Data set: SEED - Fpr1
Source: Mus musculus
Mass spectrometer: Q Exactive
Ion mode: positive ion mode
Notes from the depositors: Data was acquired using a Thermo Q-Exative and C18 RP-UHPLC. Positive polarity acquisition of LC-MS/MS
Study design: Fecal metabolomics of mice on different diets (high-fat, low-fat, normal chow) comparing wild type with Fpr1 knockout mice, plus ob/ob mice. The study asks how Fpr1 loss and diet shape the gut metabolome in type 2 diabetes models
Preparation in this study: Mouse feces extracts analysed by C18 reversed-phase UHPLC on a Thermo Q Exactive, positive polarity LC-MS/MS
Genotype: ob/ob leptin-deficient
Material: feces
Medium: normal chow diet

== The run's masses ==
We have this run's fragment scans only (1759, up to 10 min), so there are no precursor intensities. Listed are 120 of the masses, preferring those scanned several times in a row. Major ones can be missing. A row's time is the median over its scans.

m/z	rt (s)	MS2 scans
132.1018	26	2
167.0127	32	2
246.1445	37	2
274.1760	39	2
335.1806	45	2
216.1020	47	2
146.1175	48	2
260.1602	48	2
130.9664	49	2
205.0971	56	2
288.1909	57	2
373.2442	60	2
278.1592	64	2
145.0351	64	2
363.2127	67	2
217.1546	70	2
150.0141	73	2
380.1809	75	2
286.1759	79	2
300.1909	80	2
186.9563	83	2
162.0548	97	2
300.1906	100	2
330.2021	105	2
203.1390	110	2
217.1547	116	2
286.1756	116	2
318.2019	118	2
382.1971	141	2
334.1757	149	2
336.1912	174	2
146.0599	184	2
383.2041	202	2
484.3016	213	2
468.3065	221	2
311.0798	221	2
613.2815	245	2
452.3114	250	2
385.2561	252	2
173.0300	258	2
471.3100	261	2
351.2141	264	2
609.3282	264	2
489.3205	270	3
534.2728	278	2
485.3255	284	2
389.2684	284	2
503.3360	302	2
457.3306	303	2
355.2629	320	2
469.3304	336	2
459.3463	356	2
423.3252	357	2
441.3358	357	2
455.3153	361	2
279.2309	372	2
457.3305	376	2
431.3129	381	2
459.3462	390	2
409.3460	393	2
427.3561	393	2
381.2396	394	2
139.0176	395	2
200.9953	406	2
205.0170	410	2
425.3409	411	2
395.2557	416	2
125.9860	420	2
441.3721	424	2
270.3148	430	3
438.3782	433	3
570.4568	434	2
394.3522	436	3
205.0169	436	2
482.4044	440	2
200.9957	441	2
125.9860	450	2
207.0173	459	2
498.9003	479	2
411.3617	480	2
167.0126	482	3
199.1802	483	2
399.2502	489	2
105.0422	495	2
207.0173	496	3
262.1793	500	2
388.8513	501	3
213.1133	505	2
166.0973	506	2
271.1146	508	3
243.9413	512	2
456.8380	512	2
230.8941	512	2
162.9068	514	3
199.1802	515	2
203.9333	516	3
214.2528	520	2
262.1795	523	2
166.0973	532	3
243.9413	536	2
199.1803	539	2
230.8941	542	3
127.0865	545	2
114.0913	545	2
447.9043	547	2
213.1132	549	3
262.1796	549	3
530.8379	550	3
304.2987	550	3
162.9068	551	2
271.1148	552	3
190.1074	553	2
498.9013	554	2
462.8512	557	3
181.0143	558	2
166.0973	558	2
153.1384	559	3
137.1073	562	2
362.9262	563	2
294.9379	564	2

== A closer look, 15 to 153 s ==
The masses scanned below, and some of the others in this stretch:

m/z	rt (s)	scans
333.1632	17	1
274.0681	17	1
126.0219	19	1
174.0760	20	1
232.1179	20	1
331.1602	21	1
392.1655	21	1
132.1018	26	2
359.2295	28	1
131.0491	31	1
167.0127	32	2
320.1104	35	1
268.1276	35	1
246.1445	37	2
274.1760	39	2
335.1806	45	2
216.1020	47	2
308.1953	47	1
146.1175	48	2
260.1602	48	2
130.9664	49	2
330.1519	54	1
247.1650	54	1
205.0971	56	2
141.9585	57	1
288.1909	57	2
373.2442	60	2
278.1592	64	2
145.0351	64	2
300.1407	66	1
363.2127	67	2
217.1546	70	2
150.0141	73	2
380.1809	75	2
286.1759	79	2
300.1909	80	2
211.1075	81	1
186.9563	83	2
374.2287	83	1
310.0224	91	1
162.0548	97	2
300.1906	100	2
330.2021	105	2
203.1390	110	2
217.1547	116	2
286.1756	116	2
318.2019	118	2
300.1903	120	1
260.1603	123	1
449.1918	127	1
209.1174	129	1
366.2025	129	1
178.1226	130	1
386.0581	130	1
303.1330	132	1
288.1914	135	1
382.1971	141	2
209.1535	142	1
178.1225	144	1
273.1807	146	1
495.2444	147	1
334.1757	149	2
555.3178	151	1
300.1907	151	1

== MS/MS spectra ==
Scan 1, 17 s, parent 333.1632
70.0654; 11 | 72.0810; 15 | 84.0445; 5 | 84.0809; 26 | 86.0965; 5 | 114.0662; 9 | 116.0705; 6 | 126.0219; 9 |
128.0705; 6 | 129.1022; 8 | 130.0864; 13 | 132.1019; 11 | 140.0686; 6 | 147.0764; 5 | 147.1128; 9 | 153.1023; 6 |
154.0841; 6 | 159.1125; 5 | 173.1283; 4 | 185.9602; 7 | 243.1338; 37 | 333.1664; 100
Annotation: By mass alone: 153.1023 C8H13N2O+, 147.1128 C6H15N2O2+, 147.0764 C5H11N2O3+, 132.1019 C6H14NO2+, 130.0864 C6H12NO2+, 129.1022 C6H13N2O+, 128.0705 C6H10NO2+, 116.0705 C5H10NO2+, 114.0662 C4H8N3O+, 86.0965 C5H12N+, 84.0809 C5H10N+, 84.0445 C4H6NO+, 72.0810 C4H10N+, 70.0654 C4H8N+. Commonly read as 84.0809 (lysine or pipecolate immonium), 70.0654 (proline immonium), though other structures fit. No formula scored well. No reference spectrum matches.

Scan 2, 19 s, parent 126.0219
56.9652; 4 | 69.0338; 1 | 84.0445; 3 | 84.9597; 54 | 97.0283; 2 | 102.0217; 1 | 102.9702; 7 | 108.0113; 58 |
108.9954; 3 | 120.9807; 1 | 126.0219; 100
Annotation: Likely Taurine, NCCS(=O)(=O)O (C2H7NO3S, [M+H]+).

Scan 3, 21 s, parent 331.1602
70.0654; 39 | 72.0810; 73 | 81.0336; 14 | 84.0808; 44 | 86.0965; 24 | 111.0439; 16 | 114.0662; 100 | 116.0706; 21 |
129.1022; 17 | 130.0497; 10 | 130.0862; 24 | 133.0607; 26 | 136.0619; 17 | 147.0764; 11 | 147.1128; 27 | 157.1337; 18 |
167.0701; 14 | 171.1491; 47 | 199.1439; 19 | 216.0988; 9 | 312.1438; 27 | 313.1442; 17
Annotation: By mass alone: 171.1491 C9H19N2O+, 157.1337 C8H17N2O+, 147.1128 C6H15N2O2+, 147.0764 C5H11N2O3+, 136.0619 C5H6N5+, 130.0862 C6H12NO2+, 130.0497 C5H8NO3+, 129.1022 C6H13N2O+, 116.0706 C5H10NO2+, 114.0662 C4H8N3O+, 111.0439 C6H7O2+, 86.0965 C5H12N+, 84.0808 C5H10N+, 81.0336 C5H5O+, 72.0810 C4H10N+, 70.0654 C4H8N+. Commonly read as 136.0619 (protonated adenine), 86.0965 (leucine or isoleucine immonium), 84.0808 (lysine or pipecolate immonium), though other structures fit. Tentative formulas, best first: C13H23N4O6+ 0.17. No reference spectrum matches.

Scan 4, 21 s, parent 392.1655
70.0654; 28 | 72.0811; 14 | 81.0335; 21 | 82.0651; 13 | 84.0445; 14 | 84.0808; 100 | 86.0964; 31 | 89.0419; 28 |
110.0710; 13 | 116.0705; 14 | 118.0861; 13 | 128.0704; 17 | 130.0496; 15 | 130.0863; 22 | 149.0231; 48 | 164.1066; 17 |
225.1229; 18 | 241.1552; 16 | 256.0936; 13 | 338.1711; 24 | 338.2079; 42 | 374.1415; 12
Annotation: By mass alone: 130.0863 C6H12NO2+, 130.0496 C5H8NO3+, 128.0704 C6H10NO2+, 118.0861 C5H12NO2+, 116.0705 C5H10NO2+, 110.0710 C5H8N3+, 86.0964 C5H12N+, 84.0808 C5H10N+, 84.0445 C4H6NO+, 82.0651 C5H8N+, 81.0335 C5H5O+, 72.0811 C4H10N+, 70.0654 C4H8N+. Commonly read as 86.0964 (leucine or isoleucine immonium), 84.0808 (lysine or pipecolate immonium), 70.0654 (proline immonium), though other structures fit. No formula scored well. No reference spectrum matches.

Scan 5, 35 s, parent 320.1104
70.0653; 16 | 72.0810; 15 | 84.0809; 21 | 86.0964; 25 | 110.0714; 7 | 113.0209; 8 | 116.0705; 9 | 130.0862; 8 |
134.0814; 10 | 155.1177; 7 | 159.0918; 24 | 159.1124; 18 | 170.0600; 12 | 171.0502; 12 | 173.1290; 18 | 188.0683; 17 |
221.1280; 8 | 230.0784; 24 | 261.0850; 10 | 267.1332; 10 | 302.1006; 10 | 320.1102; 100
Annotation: C14H19NNaO6+; most likely C14H19NO6 as [M+Na]+. No structure assigned. Confidence 0.87.
Peak assignments: 320.1102 = precursor; 302.1006 = C14H17NNaO5+ loss of H2O; 230.0784 = C11H13NNaO3+ loss of C3H6O3; 188.0683 = C9H11NNaO2+ loss of C5H8O4; 170.0600 = C11H8NO+; 134.0814 = C5H12NO3+ loss of C9H7NaO3; 130.0862 = C6H12NO2+ loss of C8H7NaO4; 116.0705 = C5H10NO2+; 113.0209 = C3H6NaO3+; 86.0964 = C5H12N+; 84.0809 = C5H10N+; 72.0810 = C4H10N+; 70.0653 = C4H8N+

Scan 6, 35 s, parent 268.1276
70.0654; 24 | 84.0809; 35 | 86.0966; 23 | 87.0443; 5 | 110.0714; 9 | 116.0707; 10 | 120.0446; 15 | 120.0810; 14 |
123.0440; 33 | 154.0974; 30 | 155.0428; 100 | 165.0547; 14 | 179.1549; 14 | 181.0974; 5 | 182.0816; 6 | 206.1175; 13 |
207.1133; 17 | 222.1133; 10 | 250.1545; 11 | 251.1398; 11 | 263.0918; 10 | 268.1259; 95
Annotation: By mass alone: 154.0974 C7H12N3O+, 123.0440 C7H7O2+, 120.0810 C8H10N+, 116.0707 C5H10NO2+, 87.0443 C4H7O2+, 86.0966 C5H12N+, 84.0809 C5H10N+, 70.0654 C4H8N+. Commonly read as 86.0966 (leucine or isoleucine immonium), 84.0809 (lysine or pipecolate immonium), 70.0654 (proline immonium), though other structures fit. No formula scored well. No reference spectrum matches.

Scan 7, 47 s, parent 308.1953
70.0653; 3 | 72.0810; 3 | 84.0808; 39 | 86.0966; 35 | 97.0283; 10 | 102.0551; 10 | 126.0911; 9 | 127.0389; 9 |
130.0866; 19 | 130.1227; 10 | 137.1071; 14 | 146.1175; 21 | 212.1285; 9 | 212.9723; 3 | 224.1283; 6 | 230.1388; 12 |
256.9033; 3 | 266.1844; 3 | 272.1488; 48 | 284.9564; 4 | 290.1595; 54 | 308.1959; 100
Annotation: Tentative composition C16H26N3O3+. A better scan would help confirm this. Confidence 0.60.
Peak assignments: 308.1959 = precursor; 224.1283 = C12H18NO3+ loss of C4H8N2; 212.1285 = C11H18NO3+ loss of C5H8N2; 146.1175 = C7H16NO2+ loss of C9H10N2O; 137.1071 = C8H13N2+ loss of C8H13NO3; 130.1227 = C7H16NO+ loss of C9H10N2O2; 130.0866 = C6H12NO2+ loss of C10H14N2O; 127.0389 = C6H7O3+ loss of C10H19N3; 126.0911 = C7H12NO+ loss of C9H14N2O2; 102.0551 = C4H8NO2+; 97.0283 = C5H5O2+; 86.0966 = C5H12N+; 84.0808 = C5H10N+; 72.0810 = C4H10N+; 70.0653 = C4H8N+

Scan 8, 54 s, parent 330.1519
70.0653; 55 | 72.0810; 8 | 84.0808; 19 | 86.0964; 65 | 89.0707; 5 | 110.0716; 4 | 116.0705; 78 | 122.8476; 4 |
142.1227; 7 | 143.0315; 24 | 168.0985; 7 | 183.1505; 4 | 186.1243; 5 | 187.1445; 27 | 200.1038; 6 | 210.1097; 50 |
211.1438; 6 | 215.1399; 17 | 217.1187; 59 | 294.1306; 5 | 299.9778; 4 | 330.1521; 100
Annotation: C13H25NNaO7+; most likely C13H25NO7 as [M+Na]+. No structure assigned. Another ion of the same compound would help confirm this. Confidence 0.87.
Peak assignments: 330.1521 = precursor; 210.1097 = C9H17NNaO3+ loss of C4H8O4; 168.0985 = C7H15NNaO2+ loss of C6H10O5; 143.0315 = C4H8NaO4+ loss of C9H17NO3; 142.1227 = C8H16NO+ loss of C5H9NaO6; 116.0705 = C5H10NO2+; 86.0964 = C5H12N+; 84.0808 = C5H10N+; 72.0810 = C4H10N+; 70.0653 = C4H8N+

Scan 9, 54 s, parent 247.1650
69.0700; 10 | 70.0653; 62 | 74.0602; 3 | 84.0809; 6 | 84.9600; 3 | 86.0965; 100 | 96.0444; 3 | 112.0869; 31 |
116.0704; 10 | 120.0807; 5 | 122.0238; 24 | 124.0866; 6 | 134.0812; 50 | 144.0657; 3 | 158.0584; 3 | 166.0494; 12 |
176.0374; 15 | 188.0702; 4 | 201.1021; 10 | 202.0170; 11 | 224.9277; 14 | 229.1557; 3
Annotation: C11H23N2O4+; most likely C11H22N2O4 as [M+H]+. No structure assigned. Confidence 0.89.
Peak assignments: 134.0812 = C5H12NO3+ loss of C6H11NO; 122.0238 = C6H4NO2+; 120.0807 = C8H10N+; 116.0704 = C5H10NO2+ loss of C6H13NO2; 86.0965 = C5H12N+ loss of C6H11NO4; 84.0809 = C5H10N+ loss of C6H13NO4; 70.0653 = C4H8N+ loss of C7H15NO4; 69.0700 = C5H9+ loss of C6H14N2O4

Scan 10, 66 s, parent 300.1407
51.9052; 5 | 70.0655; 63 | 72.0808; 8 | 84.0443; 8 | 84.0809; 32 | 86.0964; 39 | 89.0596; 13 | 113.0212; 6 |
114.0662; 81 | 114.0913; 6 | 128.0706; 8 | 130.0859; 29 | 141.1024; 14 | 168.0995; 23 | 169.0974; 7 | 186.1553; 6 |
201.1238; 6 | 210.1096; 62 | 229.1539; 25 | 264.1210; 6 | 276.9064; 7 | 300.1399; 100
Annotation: Losses from the precursor: C5H8O4 to 168.0995. By mass alone: 128.0706 C6H10NO2+, 114.0913 C6H12NO+, 89.0596 C4H9O2+, 86.0964 C5H12N+, 84.0809 C5H10N+, 84.0443 C4H6NO+, 72.0808 C4H10N+, 70.0655 C4H8N+. Commonly read as 89.0596 (polyethylene glycol unit), 86.0964 (leucine or isoleucine immonium), 84.0809 (lysine or pipecolate immonium), though other structures fit. No formula scored well. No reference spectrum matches.

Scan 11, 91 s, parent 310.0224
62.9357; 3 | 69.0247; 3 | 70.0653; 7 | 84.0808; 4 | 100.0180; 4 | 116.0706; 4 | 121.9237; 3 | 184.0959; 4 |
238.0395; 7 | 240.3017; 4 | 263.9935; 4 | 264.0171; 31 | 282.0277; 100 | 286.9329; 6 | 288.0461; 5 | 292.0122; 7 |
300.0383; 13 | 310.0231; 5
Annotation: Losses from the precursor: CO to 282.0277, CH2O2 to 264.0171. By mass alone: 70.0653 C4H8N+. Tentative formulas, best first: C9H12NO9S+ 0.45. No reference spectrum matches.

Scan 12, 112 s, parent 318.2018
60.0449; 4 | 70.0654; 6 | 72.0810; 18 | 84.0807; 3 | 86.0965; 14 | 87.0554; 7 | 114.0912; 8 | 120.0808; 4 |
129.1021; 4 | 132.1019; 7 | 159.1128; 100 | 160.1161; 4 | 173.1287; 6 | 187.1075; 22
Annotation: C14H28N3O5+; most likely C14H27N3O5 as [M+H]+. No structure assigned. Confidence 0.99.
Chance of each structure for C14H27N3O5 [M+H]+: Ser-Val-Leu, CC(C)CC(NC(=O)C(NC(=O)C(N)CO)C(C)C)C(=O)O: 0.15; Ser-Val-Ile, CCC(C)C(NC(=O)C(NC(=O)C(N)CO)C(C)C)C(=O)O: 0.12; none of these: 0.73
Peak assignments: 187.1075 = C8H15N2O3+ loss of C6H13NO2; 173.1287 = C8H17N2O2+ loss of C6H11NO3; 159.1128 = C7H15N2O2+ loss of C7H13NO3; 132.1019 = C6H14NO2+ loss of C8H14N2O3; 129.1021 = C6H13N2O+ loss of C8H15NO4; 120.0808 = C8H10N+; 114.0912 = C6H12NO+; 87.0554 = C3H7N2O+; 86.0965 = C5H12N+; 72.0810 = C4H10N+; 70.0654 = C4H8N+

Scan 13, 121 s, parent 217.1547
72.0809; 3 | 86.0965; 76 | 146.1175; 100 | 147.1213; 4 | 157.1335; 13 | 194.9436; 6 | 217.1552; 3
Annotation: C10H21N2O3+; most likely C10H20N2O3 as [M+H]+. No structure assigned. Confidence 0.99.
Peak assignments: 217.1552 = precursor; 157.1335 = C8H17N2O+ loss of C2H4O2; 146.1175 = C7H16NO2+ loss of C3H5NO; 86.0965 = C5H12N+ loss of C5H9NO3

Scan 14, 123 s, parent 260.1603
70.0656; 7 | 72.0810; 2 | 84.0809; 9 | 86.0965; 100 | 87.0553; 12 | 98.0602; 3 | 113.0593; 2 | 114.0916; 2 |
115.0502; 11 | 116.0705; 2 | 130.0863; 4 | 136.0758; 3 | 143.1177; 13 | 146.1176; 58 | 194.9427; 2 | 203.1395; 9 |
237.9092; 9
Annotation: C11H22N3O4+; most likely C11H21N3O4 as [M+H]+. No structure assigned. Confidence 0.99. Class: Carboxylic acids and derivatives.
Peak assignments: 203.1395 = C9H19N2O3+ loss of C2H3NO; 146.1176 = C7H16NO2+ loss of C4H6N2O2; 143.1177 = C7H15N2O+ loss of C4H7NO3; 115.0502 = C4H7N2O2+ loss of C7H15NO2; 87.0553 = C3H7N2O+ loss of C8H15NO3; 86.0965 = C5H12N+ loss of C6H10N2O4; 84.0809 = C5H10N+ loss of C6H12N2O4; 70.0656 = C4H8N+ loss of C7H14N2O4

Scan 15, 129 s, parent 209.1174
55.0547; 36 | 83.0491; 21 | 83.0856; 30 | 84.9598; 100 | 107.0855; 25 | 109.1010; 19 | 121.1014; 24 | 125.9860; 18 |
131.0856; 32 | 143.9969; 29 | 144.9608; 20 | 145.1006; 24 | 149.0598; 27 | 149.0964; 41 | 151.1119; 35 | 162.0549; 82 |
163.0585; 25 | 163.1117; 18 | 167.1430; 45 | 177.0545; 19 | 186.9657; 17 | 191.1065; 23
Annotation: Tentative composition C12H17O3+. Confidence 0.70.
Peak assignments: 191.1065 = C12H15O2+ loss of H2O; 163.1117 = C11H15O+ loss of CH2O2; 151.1119 = C10H15O+ loss of C2H2O2; 149.0964 = C10H13O+ loss of C2H4O2; 149.0598 = C9H9O2+ loss of C3H8O; 145.1006 = C11H13+ loss of CH2O2 + H2O; 131.0856 = C10H11+ loss of C2H6O3; 121.1014 = C9H13+ loss of C3H4O3; 109.1010 = C8H13+ loss of C4H4O3; 107.0855 = C8H11+ loss of C4H6O3; 83.0856 = C6H11+ loss of C6H6O3; 83.0491 = C5H7O+ loss of C7H10O2; 55.0547 = C4H7+ loss of C8H10O3

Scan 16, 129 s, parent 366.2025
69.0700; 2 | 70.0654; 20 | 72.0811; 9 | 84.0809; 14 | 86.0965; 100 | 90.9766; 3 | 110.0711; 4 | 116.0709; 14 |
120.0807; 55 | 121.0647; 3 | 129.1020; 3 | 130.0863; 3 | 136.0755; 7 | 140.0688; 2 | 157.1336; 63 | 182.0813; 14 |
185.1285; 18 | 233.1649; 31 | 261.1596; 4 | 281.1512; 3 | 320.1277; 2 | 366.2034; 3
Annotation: [M+H]+ of C18H27N3O5; a weak lead is Phe-Leu-Ser, CC(C)CC(NC(=O)C(N)Cc1ccccc1)C(=O)NC(CO)C(=O)O or something close to it. Confidence 0.52.
Chance of each structure for C18H27N3O5 [M+H]+: Phe-Ile-Ser, CCC(C)C(NC(=O)C(N)Cc1ccccc1)C(=O)NC(CO)C(=O)O: 0.17; Phe-Leu-Ser, CC(C)CC(NC(=O)C(N)Cc1ccccc1)C(=O)NC(CO)C(=O)O: 0.17; Leu-Phe-Ser, CC(C)CC(N)C(=O)NC(Cc1ccccc1)C(=O)NC(CO)C(=O)O: 0.03; none of these: 0.63
Peak assignments: 366.2034 = precursor; 261.1596 = C15H21N2O2+ loss of C3H7NO3; 233.1649 = C14H21N2O+ loss of C4H7NO4; 185.1285 = C9H17N2O2+ loss of C9H11NO3; 182.0813 = C9H12NO3+ loss of C9H16N2O2; 157.1336 = C8H17N2O+; 136.0755 = C8H10NO+; 120.0807 = C8H10N+; 116.0709 = C5H10NO2+; 110.0711 = C5H8N3+; 86.0965 = C5H12N+; 84.0809 = C5H10N+; 72.0811 = C4H10N+; 70.0654 = C4H8N+

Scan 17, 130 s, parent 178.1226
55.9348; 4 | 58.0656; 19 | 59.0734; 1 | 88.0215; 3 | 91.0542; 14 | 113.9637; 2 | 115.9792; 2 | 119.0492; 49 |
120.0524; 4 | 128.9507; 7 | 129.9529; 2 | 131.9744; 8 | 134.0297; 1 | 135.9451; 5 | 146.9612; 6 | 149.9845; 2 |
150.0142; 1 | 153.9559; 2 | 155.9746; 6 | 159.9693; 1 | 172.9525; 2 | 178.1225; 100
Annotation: Ion formula C11H16NO+; adduct and structure open. Confidence 0.99.
Peak assignments: 178.1225 = precursor; 119.0492 = C8H7O+ loss of C3H9N; 91.0542 = C7H7+ loss of C4H9NO; 58.0656 = C3H8N+ loss of C8H8O

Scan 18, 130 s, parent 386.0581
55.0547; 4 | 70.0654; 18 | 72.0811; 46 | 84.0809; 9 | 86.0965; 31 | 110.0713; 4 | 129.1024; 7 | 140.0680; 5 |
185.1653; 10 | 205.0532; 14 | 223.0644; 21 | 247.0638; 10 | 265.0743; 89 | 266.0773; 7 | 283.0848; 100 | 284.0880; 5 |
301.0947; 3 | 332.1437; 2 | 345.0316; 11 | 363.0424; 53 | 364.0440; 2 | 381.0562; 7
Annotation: By mass alone: 129.1024 C6H13N2O+, 86.0965 C5H12N+, 84.0809 C5H10N+, 72.0811 C4H10N+, 70.0654 C4H8N+. Commonly read as 86.0965 (leucine or isoleucine immonium), 70.0654 (proline immonium), though other structures fit. No formula scored well. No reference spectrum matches.

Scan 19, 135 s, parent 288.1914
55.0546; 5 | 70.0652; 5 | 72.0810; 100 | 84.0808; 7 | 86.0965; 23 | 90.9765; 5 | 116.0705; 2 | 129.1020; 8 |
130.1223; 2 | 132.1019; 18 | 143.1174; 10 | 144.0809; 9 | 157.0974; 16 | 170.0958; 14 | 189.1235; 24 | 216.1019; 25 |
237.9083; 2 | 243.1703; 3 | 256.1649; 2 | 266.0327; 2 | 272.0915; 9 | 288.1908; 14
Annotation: C13H26N3O4+; most likely C13H25N3O4 as [M+H]+. No structure assigned. Confidence 0.96.
Chance of each structure for C13H25N3O4 [M+H]+: Val-Gly-Ile, CCC(C)C(NC(=O)CNC(=O)C(N)C(C)C)C(=O)O: 0.36; Val-Gly-Leu, CC(C)CC(NC(=O)CNC(=O)C(N)C(C)C)C(=O)O: 0.09; none of these: 0.55
Peak assignments: 288.1908 = precursor; 189.1235 = C8H17N2O3+ loss of C5H9NO; 170.0958 = C12H12N+; 157.0974 = C7H13N2O2+ loss of C6H13NO2; 144.0809 = C10H10N+; 143.1174 = C7H15N2O+ loss of C6H11NO3; 132.1019 = C6H14NO2+ loss of C7H12N2O2; 129.1020 = C6H13N2O+ loss of C7H13NO3; 86.0965 = C5H12N+; 84.0808 = C5H10N+; 72.0810 = C4H10N+; 70.0652 = C4H8N+; 55.0546 = C4H7+

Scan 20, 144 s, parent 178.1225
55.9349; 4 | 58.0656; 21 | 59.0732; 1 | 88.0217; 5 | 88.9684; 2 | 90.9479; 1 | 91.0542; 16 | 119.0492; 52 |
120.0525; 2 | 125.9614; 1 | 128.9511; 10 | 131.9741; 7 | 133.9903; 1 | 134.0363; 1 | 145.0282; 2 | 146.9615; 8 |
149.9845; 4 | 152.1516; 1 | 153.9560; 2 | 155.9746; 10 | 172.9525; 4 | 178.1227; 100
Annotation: Ion formula C11H16NO+; adduct and structure open. Confidence 1.00.
Chance of each structure for C11H16NO [M]+: (2-formylphenyl)methyl-trimethylazanium, C[N+](C)(C)Cc1ccccc1C=O: 0.28; trimethyl(phenacyl)azanium, C[N+](C)(C)CC(=O)c1ccccc1: 0.17; (3-formylphenyl)methyl-trimethylazanium, C[N+](C)(C)Cc1cccc(C=O)c1: 0.11; (4-formylphenyl)methyl-trimethylazanium, C[N+](C)(C)Cc1ccc(C=O)cc1: 0.07; none of these: 0.37
Peak assignments: 178.1227 = precursor; 119.0492 = C8H7O+ loss of C3H9N; 91.0542 = C7H7+ loss of C4H9NO; 58.0656 = C3H8N+ loss of C8H8O

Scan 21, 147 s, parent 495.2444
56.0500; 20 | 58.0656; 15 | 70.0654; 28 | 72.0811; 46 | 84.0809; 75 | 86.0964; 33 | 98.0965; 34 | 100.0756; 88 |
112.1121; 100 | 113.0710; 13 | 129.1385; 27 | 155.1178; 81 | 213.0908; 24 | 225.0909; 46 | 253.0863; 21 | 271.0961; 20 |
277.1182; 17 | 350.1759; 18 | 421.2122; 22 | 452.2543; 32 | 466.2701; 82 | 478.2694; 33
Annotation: By mass alone: 155.1178 C8H15N2O+, 129.1385 C7H17N2+, 113.0710 C5H9N2O+, 112.1121 C7H14N+, 100.0756 C5H10NO+, 98.0965 C6H12N+, 86.0964 C5H12N+, 84.0809 C5H10N+, 72.0811 C4H10N+, 70.0654 C4H8N+, 58.0656 C3H8N+, 56.0500 C3H6N+. Commonly read as 86.0964 (leucine or isoleucine immonium), 84.0809 (lysine or pipecolate immonium), 70.0654 (proline immonium), though other structures fit. No formula scored well. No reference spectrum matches.

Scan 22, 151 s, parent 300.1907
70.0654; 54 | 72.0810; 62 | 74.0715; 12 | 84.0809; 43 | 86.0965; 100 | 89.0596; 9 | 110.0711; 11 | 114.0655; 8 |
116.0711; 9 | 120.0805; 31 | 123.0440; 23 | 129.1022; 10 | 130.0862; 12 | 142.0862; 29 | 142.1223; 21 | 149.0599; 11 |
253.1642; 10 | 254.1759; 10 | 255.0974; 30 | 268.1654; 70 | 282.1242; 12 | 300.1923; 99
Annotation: Losses from the precursor: CH4O to 268.1654. By mass alone: 142.0862 C7H12NO2+, 130.0862 C6H12NO2+, 129.1022 C6H13N2O+, 123.0440 C7H7O2+, 120.0805 C8H10N+, 116.0711 C5H10NO2+, 114.0655 C4H8N3O+, 110.0711 C5H8N3+, 89.0596 C4H9O2+, 86.0965 C5H12N+, 84.0809 C5H10N+, 74.0715 C2H8N3+, 72.0810 C4H10N+, 70.0654 C4H8N+. Commonly read as 120.0805 (phenylalanine immonium), 86.0965 (leucine or isoleucine immonium), 84.0809 (lysine or pipecolate immonium), though other structures fit. Tentative formulas, best first: C14H26N3O4+ 0.20. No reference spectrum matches.

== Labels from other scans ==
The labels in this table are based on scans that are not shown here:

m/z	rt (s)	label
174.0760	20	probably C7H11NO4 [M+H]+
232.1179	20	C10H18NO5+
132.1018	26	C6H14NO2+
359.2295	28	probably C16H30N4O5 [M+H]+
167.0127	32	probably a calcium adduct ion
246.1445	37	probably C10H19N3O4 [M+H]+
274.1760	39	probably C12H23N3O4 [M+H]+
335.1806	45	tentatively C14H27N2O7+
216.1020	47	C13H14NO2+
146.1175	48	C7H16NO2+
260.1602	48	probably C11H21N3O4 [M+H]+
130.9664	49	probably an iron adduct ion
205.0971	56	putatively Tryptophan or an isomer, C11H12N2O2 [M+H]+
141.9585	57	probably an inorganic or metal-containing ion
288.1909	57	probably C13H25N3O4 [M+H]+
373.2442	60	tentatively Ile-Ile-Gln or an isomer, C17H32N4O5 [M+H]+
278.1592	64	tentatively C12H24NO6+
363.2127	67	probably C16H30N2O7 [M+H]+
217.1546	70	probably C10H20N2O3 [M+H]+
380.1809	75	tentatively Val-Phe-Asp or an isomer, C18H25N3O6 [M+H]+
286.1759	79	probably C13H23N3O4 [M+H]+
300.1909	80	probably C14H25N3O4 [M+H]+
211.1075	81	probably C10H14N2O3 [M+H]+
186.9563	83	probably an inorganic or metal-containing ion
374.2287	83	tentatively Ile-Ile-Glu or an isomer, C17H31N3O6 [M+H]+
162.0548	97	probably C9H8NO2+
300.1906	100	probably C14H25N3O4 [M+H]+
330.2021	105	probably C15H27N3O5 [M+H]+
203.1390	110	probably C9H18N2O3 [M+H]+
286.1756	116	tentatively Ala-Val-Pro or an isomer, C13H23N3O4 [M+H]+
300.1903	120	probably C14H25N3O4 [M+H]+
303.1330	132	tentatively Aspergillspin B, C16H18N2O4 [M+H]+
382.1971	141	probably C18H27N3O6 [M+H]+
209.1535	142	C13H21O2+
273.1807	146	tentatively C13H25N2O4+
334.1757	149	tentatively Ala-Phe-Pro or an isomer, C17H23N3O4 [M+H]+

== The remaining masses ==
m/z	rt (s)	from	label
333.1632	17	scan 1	unassigned
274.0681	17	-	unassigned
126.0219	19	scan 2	likely Taurine, C2H7NO3S [M+H]+
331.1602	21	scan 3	unassigned
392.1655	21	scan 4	unassigned
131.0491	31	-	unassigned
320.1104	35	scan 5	probably C14H19NO6 [M+Na]+
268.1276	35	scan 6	unassigned
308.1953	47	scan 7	tentatively C16H26N3O3+
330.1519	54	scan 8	probably C13H25NO7 [M+Na]+
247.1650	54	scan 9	probably C11H22N2O4 [M+H]+
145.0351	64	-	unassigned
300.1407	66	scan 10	unassigned
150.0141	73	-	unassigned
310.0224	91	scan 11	unassigned
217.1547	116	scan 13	probably C10H20N2O3 [M+H]+
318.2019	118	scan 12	probably C14H27N3O5 [M+H]+
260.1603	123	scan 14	probably C11H21N3O4 [M+H]+
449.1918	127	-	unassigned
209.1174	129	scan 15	tentatively C12H17O3+
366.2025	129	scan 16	tentatively Phe-Leu-Ser or an isomer, C18H27N3O5 [M+H]+
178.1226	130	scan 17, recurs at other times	C11H16NO+ (perhaps background, or a peak's tail)
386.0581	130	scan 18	unassigned
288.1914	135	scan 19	probably C13H25N3O4 [M+H]+
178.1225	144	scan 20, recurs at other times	C11H16NO+ (perhaps background, or a peak's tail)
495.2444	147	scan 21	unassigned
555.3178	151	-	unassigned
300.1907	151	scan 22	unassigned